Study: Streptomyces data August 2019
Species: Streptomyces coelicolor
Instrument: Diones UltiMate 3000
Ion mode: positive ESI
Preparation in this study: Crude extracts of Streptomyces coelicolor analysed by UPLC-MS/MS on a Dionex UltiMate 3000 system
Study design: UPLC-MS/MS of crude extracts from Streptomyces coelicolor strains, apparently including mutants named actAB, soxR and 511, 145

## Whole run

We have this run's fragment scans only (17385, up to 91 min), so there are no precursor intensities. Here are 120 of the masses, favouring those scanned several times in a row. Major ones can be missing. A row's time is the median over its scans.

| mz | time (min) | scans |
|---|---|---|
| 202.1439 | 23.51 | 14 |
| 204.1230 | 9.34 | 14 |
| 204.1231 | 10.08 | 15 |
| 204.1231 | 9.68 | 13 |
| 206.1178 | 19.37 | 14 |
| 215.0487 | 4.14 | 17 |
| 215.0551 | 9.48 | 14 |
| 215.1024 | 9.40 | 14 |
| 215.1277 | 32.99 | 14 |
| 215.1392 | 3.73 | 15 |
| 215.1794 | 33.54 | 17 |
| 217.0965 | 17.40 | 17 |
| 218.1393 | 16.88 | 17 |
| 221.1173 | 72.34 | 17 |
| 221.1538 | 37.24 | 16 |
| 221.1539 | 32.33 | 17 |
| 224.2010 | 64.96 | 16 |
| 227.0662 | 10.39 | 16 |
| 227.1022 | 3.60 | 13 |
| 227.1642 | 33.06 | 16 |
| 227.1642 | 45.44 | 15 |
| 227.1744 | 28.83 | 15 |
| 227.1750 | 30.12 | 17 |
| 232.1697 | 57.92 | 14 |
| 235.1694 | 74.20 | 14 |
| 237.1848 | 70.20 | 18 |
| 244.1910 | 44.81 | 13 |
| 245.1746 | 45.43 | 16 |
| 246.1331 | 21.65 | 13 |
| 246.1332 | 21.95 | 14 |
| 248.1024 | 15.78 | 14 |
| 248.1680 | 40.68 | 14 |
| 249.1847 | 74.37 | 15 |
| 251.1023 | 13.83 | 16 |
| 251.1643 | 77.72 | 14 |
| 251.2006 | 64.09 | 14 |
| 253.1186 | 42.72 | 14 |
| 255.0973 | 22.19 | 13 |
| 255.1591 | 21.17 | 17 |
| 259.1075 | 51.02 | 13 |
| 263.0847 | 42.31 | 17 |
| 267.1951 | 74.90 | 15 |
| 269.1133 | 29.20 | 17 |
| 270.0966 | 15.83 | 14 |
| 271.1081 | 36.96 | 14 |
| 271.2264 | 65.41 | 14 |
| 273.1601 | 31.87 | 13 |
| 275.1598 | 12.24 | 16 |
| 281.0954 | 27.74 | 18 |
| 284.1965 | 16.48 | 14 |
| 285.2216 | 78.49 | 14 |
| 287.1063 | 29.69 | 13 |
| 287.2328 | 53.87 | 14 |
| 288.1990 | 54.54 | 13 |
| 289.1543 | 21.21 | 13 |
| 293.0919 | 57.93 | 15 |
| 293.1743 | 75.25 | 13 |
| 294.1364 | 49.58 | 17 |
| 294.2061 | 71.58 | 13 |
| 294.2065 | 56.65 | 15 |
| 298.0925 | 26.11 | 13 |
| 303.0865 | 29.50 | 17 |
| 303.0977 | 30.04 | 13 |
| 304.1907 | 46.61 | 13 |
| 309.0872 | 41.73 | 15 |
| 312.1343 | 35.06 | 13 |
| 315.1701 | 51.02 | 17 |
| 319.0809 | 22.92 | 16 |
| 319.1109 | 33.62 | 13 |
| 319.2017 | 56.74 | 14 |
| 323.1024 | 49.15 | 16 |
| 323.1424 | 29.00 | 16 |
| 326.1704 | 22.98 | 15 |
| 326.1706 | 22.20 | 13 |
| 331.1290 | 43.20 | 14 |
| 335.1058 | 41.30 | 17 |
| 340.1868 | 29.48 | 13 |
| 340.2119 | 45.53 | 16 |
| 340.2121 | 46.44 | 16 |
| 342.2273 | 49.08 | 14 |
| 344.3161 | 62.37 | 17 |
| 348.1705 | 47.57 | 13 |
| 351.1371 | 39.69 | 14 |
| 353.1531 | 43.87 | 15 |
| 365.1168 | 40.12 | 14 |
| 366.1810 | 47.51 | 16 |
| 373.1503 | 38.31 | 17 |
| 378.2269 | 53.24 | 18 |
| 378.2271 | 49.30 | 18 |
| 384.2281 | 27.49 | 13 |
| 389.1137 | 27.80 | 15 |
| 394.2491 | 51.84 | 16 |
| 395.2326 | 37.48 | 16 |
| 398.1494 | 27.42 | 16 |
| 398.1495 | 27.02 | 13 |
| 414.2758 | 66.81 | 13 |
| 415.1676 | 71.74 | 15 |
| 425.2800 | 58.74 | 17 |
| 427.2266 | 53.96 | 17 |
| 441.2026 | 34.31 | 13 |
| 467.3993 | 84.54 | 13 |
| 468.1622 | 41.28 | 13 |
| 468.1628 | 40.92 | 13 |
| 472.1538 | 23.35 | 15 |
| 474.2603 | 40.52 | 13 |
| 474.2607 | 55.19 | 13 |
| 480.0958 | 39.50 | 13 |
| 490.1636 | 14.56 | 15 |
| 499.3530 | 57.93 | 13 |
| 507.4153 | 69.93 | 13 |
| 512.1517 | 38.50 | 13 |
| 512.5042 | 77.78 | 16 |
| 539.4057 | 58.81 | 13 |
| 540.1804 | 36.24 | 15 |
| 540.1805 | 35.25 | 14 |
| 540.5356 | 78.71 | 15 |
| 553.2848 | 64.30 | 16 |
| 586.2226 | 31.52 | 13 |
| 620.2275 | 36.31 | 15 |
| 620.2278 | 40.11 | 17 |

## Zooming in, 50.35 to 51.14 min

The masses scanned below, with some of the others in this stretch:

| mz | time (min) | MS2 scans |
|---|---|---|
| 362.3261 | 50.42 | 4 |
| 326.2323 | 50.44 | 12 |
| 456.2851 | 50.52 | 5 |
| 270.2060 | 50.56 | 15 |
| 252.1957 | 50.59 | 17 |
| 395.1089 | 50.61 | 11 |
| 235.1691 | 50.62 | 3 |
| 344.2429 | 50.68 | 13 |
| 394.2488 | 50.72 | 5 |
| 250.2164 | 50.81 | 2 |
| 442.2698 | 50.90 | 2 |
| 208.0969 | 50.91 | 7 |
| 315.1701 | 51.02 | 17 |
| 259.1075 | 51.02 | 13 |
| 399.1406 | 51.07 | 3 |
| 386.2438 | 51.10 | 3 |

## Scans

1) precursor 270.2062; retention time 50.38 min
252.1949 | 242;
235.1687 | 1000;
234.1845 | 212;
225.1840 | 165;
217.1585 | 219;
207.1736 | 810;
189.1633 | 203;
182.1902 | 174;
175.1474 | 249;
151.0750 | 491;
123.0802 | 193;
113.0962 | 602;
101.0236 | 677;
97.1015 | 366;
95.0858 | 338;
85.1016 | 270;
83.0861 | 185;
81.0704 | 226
Fragment formulas: 235.1687 C15H23O2+, 207.1736 C14H23O+. Composition C15H28NO3+; not identified further. (p = 0.99)

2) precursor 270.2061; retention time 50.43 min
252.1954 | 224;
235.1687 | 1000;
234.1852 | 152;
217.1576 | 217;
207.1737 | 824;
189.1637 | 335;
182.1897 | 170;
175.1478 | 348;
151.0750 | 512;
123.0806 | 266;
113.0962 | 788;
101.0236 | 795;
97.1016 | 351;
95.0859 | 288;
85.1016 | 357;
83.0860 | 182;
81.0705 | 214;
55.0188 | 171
Composition C15H28NO3+; not identified further. (p = 0.99)

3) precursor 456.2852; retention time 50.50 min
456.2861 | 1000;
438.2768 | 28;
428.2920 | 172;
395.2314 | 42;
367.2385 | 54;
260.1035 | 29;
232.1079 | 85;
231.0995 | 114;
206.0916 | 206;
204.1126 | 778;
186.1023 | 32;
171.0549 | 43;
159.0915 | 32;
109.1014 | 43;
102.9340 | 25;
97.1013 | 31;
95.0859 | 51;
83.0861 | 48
Neutral losses: CO to 428.2920. By mass alone: 109.1014 C8H13+, 95.0859 C7H11+, 83.0861 C6H11+. Ranked ion formulas (unconfirmed): C26H38N3O4+, score 0.40.

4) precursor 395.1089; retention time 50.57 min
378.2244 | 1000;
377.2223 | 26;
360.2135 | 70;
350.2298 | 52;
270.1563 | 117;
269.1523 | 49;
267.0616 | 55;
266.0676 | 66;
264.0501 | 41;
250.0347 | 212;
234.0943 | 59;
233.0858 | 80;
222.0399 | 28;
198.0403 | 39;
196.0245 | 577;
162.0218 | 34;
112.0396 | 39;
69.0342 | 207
Peaks explained: 267.0616 C12H15N2OS2+, 266.0676 C13H16NOS2+, 250.0347 C12H12NOS2+, 234.0943 C13H16NOS+, 196.0245 C9H10NS2+, 69.0342 C4H5O+. Tentative composition C18H23N2O4S2+.

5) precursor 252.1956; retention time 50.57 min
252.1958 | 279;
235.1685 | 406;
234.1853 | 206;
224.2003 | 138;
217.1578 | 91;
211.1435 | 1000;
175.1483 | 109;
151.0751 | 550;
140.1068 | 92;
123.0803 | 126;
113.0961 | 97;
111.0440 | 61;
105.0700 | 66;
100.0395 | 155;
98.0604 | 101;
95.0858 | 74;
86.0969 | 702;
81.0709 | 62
Neutral losses: NH3 to 235.1685, H2O to 234.1853, CO to 224.2003. Composition C15H26NO2+; not identified further. (p = 1.00)

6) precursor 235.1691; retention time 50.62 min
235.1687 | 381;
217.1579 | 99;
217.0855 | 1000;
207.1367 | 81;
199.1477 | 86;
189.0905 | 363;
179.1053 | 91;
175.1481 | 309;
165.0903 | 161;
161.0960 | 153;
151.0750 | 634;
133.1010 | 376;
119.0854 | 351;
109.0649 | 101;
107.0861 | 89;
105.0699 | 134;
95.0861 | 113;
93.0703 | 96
Neutral losses: C2H4O2 to 175.1481. Composition C15H23O2+; not identified further. (p = 0.99)

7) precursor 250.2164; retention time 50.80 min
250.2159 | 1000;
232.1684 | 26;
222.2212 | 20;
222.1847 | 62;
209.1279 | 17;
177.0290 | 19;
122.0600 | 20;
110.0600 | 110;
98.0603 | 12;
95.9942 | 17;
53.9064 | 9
Neutral losses: CO to 222.2212, C2H4 to 222.1847. Likely formula C16H27NO ([M+H]+, ion C16H28NO+). (p = 0.81)

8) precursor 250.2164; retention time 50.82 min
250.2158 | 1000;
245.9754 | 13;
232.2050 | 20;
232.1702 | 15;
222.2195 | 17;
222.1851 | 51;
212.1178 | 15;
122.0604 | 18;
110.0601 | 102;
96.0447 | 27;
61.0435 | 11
Likely formula C16H27NO ([M+H]+, ion C16H28NO+). (p = 0.83)

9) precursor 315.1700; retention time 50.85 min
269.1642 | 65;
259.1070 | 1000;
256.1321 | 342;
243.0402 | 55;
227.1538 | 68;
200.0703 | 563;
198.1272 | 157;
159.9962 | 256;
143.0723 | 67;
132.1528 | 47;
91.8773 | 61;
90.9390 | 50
Likely formula C18H22N2O3 ([M+H]+, ion C18H23N2O3+). (p = 0.99).
Possible structures for C18H22N2O3 [M+H]+ (probability):
- 6% CC(=O)NC(Cc1c[nH]c2c(CC=C(C)C)cccc12)C(=O)O (in silico)
- 5% CC(=O)NC(Cc1c[nH]c2cc(CC=C(C)C)ccc12)C(=O)O
- 89% something else

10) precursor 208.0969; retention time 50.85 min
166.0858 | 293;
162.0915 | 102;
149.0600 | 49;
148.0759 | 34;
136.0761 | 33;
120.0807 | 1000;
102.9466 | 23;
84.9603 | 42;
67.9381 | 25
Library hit: N-acetylphenylalanine; C11H13NO3; [M+H]+; CC(=O)NC(Cc1ccccc1)C(=O)O. Compound class: Organic acids and derivatives / Carboxylic acids and derivatives.

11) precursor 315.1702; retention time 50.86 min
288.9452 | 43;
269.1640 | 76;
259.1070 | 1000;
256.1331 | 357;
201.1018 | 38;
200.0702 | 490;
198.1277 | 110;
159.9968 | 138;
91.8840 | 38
Likely formula C18H22N2O3 ([M+H]+, ion C18H23N2O3+). (p = 0.99).
Possible structures for C18H22N2O3 [M+H]+ (probability):
- 6% CC(=O)NC(Cc1c[nH]c2c(CC=C(C)C)cccc12)C(=O)O (in silico)
- 5% CC(=O)NC(Cc1c[nH]c2cc(CC=C(C)C)ccc12)C(=O)O
- 89% something else

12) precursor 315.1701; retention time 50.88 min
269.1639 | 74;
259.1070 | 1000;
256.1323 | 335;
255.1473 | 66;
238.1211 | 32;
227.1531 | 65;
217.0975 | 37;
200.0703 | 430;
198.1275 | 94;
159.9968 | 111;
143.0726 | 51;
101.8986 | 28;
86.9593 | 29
Likely formula C18H22N2O3 ([M+H]+, ion C18H23N2O3+). (p = 1.00).
Possible structures for C18H22N2O3 [M+H]+ (probability):
- 6% CC(=O)NC(Cc1c[nH]c2c(CC=C(C)C)cccc12)C(=O)O (in silico)
- 5% CC(=O)NC(Cc1c[nH]c2cc(CC=C(C)C)ccc12)C(=O)O
- 89% something else

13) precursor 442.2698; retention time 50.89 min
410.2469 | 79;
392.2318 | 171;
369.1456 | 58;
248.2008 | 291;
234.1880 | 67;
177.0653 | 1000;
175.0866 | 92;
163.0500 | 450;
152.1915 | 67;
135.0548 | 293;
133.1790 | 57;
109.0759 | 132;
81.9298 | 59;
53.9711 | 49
Likely formula C25H35N3O4 ([M+H]+, ion C25H36N3O4+). (p = 0.71)

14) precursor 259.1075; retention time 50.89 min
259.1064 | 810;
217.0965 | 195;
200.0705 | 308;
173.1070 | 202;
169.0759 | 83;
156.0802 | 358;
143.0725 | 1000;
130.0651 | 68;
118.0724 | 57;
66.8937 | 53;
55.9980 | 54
Peaks explained: 200.0705 C12H10NO2+, 173.1070 C11H13N2+, 156.0802 C11H10N+. Likely formula C14H14N2O3 ([M+H]+, ion C14H15N2O3+). (p = 0.98). Likely class: Carboxylic acids and derivatives.
Possible structures for C14H14N2O3 [M+H]+ (probability):
- 20% 2-acetamido-3-quinolin-6-ylpropanoic acid, CC(=O)NC(Cc1ccc2ncccc2c1)C(=O)O
- 6% 2-acetamido-3-quinolin-3-ylpropanoic acid, CC(=O)NC(Cc1cnc2ccccc2c1)C(=O)O
- 74% something else

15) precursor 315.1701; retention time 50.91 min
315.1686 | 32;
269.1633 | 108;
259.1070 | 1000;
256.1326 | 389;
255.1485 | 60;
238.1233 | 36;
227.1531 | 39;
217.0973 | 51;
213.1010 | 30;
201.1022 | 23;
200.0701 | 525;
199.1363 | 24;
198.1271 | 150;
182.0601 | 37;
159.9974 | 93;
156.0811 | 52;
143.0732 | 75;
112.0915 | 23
Likely formula C18H22N2O3 ([M+H]+, ion C18H23N2O3+). (p = 1.00).
Possible structures for C18H22N2O3 [M+H]+ (probability):
- 6% CC(=O)NC(Cc1c[nH]c2c(CC=C(C)C)cccc12)C(=O)O (in silico)
- 5% CC(=O)NC(Cc1c[nH]c2cc(CC=C(C)C)ccc12)C(=O)O
- 89% something else

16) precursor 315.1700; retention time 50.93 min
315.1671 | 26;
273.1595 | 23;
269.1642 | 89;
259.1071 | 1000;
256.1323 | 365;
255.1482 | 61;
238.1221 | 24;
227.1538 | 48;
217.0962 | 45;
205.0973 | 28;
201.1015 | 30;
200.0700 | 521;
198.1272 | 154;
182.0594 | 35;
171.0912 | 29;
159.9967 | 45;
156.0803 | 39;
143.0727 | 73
Likely formula C18H22N2O3 ([M+H]+, ion C18H23N2O3+). (p = 1.00).
Possible structures for C18H22N2O3 [M+H]+ (probability):
- 6% CC(=O)NC(Cc1c[nH]c2c(CC=C(C)C)cccc12)C(=O)O (in silico)
- 5% CC(=O)NC(Cc1c[nH]c2cc(CC=C(C)C)ccc12)C(=O)O
- 89% something else

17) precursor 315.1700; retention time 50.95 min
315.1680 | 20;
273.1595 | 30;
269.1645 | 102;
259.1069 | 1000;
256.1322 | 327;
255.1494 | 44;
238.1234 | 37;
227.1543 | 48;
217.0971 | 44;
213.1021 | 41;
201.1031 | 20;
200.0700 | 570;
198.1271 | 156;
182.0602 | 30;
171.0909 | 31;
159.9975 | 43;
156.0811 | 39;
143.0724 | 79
Fragments: 259.1069 C14H15N2O3+, 256.1322 C16H18NO2+, 200.0700 C12H10NO2+, 198.1271 C14H16N+. Likely formula C18H22N2O3 ([M+H]+, ion C18H23N2O3+). (p = 1.00).
Possible structures for C18H22N2O3 [M+H]+ (probability):
- 6% CC(=O)NC(Cc1c[nH]c2c(CC=C(C)C)cccc12)C(=O)O (in silico)
- 5% CC(=O)NC(Cc1c[nH]c2cc(CC=C(C)C)ccc12)C(=O)O
- 89% something else

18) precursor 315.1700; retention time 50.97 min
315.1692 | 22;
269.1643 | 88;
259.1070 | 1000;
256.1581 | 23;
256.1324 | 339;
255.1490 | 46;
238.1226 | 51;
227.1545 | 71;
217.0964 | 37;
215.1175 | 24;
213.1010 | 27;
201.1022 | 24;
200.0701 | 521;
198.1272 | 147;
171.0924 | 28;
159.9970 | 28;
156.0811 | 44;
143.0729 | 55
Assigned product ions: 259.1070 C14H15N2O3+, 256.1324 C16H18NO2+, 200.0701 C12H10NO2+. Likely formula C18H22N2O3 ([M+H]+, ion C18H23N2O3+). (p = 1.00).
Possible structures for C18H22N2O3 [M+H]+ (probability):
- 6% CC(=O)NC(Cc1c[nH]c2c(CC=C(C)C)cccc12)C(=O)O (in silico)
- 5% CC(=O)NC(Cc1c[nH]c2cc(CC=C(C)C)ccc12)C(=O)O
- 89% something else

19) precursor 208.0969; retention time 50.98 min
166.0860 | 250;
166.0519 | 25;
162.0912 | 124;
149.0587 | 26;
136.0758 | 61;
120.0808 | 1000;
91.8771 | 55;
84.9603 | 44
N-acetylphenylalanine, C11H13NO3, [M+H]+, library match (level 2). SMILES CC(=O)NC(Cc1ccccc1)C(=O)O

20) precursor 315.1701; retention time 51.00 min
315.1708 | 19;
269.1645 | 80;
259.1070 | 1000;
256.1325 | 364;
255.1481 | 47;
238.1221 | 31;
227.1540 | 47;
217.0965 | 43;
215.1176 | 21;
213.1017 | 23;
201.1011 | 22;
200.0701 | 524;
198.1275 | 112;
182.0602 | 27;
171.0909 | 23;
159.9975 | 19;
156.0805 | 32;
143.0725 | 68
Assigned ions: 269.1645 C17H21N2O+, 259.1070 C14H15N2O3+, 256.1325 C16H18NO2+, 255.1481 C16H19N2O+, 200.0701 C12H10NO2+, 198.1275 C14H16N+. Likely formula C18H22N2O3 ([M+H]+, ion C18H23N2O3+). (p = 1.00).
Possible structures for C18H22N2O3 [M+H]+ (probability):
- 6% CC(=O)NC(Cc1c[nH]c2c(CC=C(C)C)cccc12)C(=O)O (in silico)
- 5% CC(=O)NC(Cc1c[nH]c2cc(CC=C(C)C)ccc12)C(=O)O
- 89% something else

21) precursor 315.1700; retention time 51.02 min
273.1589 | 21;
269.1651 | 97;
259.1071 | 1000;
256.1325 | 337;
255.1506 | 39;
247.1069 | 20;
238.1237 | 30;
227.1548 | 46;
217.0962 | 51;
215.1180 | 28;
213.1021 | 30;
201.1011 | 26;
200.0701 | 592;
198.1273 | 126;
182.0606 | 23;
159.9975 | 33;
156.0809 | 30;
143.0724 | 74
Likely formula C18H22N2O3 ([M+H]+, ion C18H23N2O3+). (p = 1.00).
Possible structures for C18H22N2O3 [M+H]+ (probability):
- 6% CC(=O)NC(Cc1c[nH]c2c(CC=C(C)C)cccc12)C(=O)O (in silico)
- 5% CC(=O)NC(Cc1c[nH]c2cc(CC=C(C)C)ccc12)C(=O)O
- 89% something else

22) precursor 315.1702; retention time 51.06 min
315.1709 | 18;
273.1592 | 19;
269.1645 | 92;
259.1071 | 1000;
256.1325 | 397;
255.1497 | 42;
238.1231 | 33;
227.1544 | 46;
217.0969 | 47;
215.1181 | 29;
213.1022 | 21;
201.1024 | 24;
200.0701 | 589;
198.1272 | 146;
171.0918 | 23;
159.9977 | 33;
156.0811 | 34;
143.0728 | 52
Likely formula C18H22N2O3 ([M+H]+, ion C18H23N2O3+). (p = 1.00).
Possible structures for C18H22N2O3 [M+H]+ (probability):
- 6% CC(=O)NC(Cc1c[nH]c2c(CC=C(C)C)cccc12)C(=O)O (in silico)
- 5% CC(=O)NC(Cc1c[nH]c2cc(CC=C(C)C)ccc12)C(=O)O
- 89% something else

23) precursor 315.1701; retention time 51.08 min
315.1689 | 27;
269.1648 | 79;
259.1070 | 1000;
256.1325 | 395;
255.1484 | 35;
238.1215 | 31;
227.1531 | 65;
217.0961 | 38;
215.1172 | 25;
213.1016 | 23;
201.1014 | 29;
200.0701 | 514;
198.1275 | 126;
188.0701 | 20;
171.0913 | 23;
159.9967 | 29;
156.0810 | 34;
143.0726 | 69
Likely formula C18H22N2O3 ([M+H]+, ion C18H23N2O3+). (p = 1.00).
Possible structures for C18H22N2O3 [M+H]+ (probability):
- 6% CC(=O)NC(Cc1c[nH]c2c(CC=C(C)C)cccc12)C(=O)O (in silico)
- 5% CC(=O)NC(Cc1c[nH]c2cc(CC=C(C)C)ccc12)C(=O)O
- 89% something else

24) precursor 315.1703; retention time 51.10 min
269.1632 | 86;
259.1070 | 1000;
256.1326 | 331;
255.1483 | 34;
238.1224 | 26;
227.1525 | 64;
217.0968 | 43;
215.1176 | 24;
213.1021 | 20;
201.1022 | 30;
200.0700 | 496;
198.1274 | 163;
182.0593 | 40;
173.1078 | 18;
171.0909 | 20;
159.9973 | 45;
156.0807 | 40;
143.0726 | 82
Assigned product ions: 259.1070 C14H15N2O3+, 256.1326 C16H18NO2+, 200.0700 C12H10NO2+. Likely formula C18H22N2O3 ([M+H]+, ion C18H23N2O3+). (p = 1.00).
Possible structures for C18H22N2O3 [M+H]+ (probability):
- 6% CC(=O)NC(Cc1c[nH]c2c(CC=C(C)C)cccc12)C(=O)O (in silico)
- 5% CC(=O)NC(Cc1c[nH]c2cc(CC=C(C)C)ccc12)C(=O)O
- 89% something else

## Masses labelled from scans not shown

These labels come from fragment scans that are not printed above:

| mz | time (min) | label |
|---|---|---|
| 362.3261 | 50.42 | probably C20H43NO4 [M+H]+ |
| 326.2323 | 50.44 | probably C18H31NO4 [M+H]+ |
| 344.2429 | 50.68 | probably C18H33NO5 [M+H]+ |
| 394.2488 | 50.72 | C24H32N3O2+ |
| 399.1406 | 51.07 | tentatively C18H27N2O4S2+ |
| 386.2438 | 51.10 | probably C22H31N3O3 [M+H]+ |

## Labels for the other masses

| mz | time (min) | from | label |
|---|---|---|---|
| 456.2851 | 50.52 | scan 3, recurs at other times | not assigned (perhaps background, or a peak's tail) |
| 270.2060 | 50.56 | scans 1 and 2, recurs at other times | C15H28NO3+ (perhaps background, or a peak's tail) |
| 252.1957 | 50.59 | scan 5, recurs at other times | C15H26NO2+ (perhaps background, or a peak's tail) |
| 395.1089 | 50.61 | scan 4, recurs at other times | tentatively C18H23N2O4S2+ (perhaps background, or a peak's tail) |
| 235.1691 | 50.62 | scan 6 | C15H23O2+ |
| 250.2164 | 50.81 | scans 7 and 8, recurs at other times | probably C16H27NO [M+H]+ (perhaps background, or a peak's tail) |
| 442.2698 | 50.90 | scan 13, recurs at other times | probably C25H35N3O4 [M+H]+ (perhaps background, or a peak's tail) |
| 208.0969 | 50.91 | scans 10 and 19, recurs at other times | putatively N-acetylphenylalanine, C11H13NO3 [M+H]+ (perhaps background, or a peak's tail) |
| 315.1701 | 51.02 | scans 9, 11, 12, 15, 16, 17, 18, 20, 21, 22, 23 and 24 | probably C18H22N2O3 [M+H]+ |
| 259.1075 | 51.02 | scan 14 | probably C14H14N2O3 [M+H]+ |